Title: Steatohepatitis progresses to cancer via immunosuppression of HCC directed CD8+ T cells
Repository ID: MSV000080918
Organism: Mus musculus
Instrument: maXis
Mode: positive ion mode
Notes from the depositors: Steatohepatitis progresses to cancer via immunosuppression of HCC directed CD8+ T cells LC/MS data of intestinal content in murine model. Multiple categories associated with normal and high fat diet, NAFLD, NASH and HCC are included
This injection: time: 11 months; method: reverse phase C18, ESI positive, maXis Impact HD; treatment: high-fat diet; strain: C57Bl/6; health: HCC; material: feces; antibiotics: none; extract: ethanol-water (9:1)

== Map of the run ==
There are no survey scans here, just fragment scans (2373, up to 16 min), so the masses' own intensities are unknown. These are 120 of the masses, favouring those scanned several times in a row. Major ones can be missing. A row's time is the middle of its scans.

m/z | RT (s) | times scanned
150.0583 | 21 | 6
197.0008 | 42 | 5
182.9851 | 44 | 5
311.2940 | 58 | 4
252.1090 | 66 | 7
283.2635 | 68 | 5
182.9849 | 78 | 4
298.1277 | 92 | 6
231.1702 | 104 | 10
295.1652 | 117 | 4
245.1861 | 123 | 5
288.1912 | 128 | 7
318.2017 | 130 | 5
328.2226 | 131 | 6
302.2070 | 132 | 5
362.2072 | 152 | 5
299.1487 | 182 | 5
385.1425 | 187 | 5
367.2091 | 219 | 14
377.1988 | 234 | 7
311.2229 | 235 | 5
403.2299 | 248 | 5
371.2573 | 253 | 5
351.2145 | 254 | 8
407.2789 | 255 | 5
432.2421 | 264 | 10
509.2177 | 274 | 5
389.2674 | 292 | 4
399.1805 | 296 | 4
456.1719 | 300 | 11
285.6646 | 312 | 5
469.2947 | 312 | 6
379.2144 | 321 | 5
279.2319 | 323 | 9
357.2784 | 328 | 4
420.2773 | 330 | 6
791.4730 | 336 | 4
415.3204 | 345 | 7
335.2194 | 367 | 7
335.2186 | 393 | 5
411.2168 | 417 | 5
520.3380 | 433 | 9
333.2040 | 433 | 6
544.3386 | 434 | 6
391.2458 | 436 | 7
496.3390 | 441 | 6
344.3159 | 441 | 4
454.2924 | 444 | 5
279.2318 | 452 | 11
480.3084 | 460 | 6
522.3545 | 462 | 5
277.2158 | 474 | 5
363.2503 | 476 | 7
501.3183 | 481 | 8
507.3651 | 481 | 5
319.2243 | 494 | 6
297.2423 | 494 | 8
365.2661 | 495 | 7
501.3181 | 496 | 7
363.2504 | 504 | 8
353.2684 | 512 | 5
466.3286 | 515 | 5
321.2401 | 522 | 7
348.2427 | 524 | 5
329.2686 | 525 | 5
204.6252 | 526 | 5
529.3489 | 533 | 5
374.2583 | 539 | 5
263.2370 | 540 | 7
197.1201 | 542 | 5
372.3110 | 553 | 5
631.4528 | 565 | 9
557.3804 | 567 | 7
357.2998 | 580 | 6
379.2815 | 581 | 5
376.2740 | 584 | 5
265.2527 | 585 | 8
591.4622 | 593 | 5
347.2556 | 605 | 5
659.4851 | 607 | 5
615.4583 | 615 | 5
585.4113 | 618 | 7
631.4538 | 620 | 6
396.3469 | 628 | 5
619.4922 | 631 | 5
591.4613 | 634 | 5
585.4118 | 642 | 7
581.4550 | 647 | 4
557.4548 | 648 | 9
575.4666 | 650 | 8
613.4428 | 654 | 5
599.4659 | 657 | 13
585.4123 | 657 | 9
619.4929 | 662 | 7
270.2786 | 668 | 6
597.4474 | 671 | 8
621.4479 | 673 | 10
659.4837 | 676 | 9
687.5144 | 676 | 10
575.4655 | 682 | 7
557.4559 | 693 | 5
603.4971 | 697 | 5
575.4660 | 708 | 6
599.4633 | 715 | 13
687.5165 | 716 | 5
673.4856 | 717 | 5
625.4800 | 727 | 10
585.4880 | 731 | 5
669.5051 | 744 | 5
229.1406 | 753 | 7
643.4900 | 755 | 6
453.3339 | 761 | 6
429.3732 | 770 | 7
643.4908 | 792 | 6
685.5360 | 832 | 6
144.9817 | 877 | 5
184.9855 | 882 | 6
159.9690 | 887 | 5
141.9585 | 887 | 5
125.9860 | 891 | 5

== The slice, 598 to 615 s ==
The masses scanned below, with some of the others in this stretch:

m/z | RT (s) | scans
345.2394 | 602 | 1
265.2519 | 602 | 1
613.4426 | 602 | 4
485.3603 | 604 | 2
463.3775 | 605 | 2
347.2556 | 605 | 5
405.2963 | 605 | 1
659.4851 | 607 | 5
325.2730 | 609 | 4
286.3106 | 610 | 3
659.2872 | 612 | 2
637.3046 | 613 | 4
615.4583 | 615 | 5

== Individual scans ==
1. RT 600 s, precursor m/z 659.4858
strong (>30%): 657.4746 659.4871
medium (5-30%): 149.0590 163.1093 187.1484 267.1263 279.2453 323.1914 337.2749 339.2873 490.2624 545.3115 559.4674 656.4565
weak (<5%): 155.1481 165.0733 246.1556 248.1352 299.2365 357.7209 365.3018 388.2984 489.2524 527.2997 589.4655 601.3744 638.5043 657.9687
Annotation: Ion formula probably C40H67O7+. This scan alone may not settle the call.

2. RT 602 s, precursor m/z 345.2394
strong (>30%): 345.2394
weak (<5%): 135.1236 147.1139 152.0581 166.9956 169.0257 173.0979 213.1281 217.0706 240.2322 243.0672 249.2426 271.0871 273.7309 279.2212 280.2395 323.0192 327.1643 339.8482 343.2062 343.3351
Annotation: Composition C20H34NaO3+; not identified further. This ion alone may not settle the call.

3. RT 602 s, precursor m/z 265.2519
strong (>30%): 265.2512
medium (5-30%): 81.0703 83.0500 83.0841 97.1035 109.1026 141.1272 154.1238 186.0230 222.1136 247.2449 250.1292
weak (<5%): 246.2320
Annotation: Ion formula probably C18H33O+. This scan alone may not settle the call.

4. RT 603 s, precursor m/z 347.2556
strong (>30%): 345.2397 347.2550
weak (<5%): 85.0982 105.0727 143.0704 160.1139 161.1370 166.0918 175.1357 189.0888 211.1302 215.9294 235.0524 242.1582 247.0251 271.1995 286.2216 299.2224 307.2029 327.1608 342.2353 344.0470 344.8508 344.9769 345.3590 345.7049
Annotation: Ion formula probably C20H36NaO3+. This scan alone may not settle the call.

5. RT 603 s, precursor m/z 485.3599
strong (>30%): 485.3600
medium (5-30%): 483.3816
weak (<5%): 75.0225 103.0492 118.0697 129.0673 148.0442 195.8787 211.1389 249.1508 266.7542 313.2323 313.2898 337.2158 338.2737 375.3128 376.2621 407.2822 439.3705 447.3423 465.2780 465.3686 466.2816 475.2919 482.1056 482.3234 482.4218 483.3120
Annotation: Composition C29H50NaO4+; not identified further. This ion alone may not settle the call.

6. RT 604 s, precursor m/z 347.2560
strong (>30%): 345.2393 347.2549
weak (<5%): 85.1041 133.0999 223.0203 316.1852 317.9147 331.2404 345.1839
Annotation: Ion formula probably C20H36NaO3+. This scan alone may not settle the call.

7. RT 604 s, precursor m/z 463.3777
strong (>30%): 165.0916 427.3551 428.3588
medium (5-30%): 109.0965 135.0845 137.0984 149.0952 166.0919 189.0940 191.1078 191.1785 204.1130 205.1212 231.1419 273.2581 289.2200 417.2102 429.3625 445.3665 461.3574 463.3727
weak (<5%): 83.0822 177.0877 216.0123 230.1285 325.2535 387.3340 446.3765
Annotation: Composition C29H51O4+; not identified further. This scan alone may not settle the call. (p = 0.93).
Assigned peaks:
149.0952 = C10H13O+
165.0916 = C10H13O2+
191.1785 = C14H23+
205.1212 = C13H17O2+
273.2581 = C20H33+ (loss of C9H18O4)
427.3551 = C29H47O2+ (loss of 2 H2O)
445.3665 = C29H49O3+ (loss of H2O)
463.3727 = precursor

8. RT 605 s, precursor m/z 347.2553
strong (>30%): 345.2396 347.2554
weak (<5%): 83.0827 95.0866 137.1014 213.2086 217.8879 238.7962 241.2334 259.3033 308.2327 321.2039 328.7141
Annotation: Ion formula probably C20H36NaO3+. This scan alone may not settle the call.

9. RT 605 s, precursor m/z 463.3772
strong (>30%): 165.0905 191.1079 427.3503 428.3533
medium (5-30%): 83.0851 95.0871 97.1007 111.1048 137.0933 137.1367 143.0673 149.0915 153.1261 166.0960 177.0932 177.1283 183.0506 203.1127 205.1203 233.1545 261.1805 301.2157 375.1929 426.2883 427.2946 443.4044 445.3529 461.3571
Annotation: Composition C29H51O4+; not identified further. This scan alone may not settle the call.

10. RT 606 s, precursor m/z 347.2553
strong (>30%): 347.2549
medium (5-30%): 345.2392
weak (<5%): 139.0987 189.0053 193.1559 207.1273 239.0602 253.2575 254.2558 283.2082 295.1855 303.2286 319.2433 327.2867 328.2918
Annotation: Ion formula probably C20H36NaO3+. This scan alone may not settle the call.

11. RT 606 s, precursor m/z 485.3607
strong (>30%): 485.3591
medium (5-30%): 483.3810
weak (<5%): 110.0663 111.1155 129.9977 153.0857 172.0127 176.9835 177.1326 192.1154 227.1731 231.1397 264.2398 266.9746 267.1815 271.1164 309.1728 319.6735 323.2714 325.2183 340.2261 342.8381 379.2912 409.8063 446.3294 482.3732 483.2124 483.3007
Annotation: Ion formula probably C31H49O4+. This scan alone may not settle the call.

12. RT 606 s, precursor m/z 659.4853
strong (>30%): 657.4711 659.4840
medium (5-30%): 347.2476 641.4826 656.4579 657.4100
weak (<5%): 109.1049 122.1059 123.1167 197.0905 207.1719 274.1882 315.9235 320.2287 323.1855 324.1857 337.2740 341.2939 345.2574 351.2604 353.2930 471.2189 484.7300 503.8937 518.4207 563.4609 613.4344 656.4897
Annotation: Ion formula probably C40H67O7+. This scan alone may not settle the call.

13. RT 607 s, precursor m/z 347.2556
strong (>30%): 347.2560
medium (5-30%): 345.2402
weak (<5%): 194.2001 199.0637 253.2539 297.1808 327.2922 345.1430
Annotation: Ion formula probably C20H36NaO3+. This scan alone may not settle the call.

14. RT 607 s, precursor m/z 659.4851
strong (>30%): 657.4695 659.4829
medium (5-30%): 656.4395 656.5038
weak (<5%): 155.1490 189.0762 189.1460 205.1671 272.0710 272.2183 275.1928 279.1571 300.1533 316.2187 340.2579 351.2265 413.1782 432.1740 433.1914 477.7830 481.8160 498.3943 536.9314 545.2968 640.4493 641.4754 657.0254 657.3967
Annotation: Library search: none. No formula scored well. Neutral losses: H2O to 641.4754.

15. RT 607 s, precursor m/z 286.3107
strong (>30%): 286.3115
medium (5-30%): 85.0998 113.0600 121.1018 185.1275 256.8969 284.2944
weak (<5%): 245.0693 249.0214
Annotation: Ion formula probably C18H40NO+. This scan alone may not settle the call.

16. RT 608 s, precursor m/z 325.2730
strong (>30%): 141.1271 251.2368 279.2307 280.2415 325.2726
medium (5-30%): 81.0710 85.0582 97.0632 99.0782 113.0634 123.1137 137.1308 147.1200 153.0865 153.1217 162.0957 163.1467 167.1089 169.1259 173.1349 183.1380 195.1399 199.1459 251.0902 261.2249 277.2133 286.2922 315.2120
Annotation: Ion formula probably C20H37O3+.

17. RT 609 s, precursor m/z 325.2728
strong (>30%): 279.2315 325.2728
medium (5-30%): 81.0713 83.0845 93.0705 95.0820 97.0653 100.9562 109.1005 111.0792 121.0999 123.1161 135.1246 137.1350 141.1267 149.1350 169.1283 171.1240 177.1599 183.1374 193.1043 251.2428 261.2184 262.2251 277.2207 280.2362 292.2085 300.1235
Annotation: Ion formula probably C20H37O3+. (p = 0.59).
Assigned peaks:
83.0845 = C6H11+
93.0705 = C7H9+
97.0653 = C6H9O+
109.1005 = C8H13+
123.1161 = C9H15+
141.1267 = C9H17O+ (loss of C11H20O2)
183.1374 = C11H19O2+ (loss of C9H18O)
279.2315 = C18H31O2+ (loss of C2H6O)
325.2728 = precursor

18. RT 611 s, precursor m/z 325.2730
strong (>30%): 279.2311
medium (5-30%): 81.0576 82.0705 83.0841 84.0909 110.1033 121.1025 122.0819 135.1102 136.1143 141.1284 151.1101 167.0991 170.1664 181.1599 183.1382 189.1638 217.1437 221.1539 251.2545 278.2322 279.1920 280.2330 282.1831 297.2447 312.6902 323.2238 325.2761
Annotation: Ion formula probably C20H37O3+.

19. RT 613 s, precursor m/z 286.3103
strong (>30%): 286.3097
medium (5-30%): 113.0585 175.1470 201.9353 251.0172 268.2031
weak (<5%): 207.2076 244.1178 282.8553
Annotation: Ion formula probably C18H40NO+. This scan alone may not settle the call.

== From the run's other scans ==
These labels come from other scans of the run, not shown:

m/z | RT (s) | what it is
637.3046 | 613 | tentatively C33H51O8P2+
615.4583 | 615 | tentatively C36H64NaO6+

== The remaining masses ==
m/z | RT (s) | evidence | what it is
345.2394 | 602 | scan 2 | probably C20H34NaO3+
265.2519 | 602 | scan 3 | tentatively C18H33O+
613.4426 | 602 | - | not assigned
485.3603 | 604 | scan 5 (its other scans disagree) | probably C29H50NaO4+
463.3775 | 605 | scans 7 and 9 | probably C29H51O4+
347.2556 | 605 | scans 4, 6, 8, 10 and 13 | tentatively C20H36NaO3+
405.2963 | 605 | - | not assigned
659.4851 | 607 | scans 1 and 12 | tentatively C40H67O7+
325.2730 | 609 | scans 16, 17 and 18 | tentatively C20H37O3+
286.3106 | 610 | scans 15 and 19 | tentatively C18H40NO+
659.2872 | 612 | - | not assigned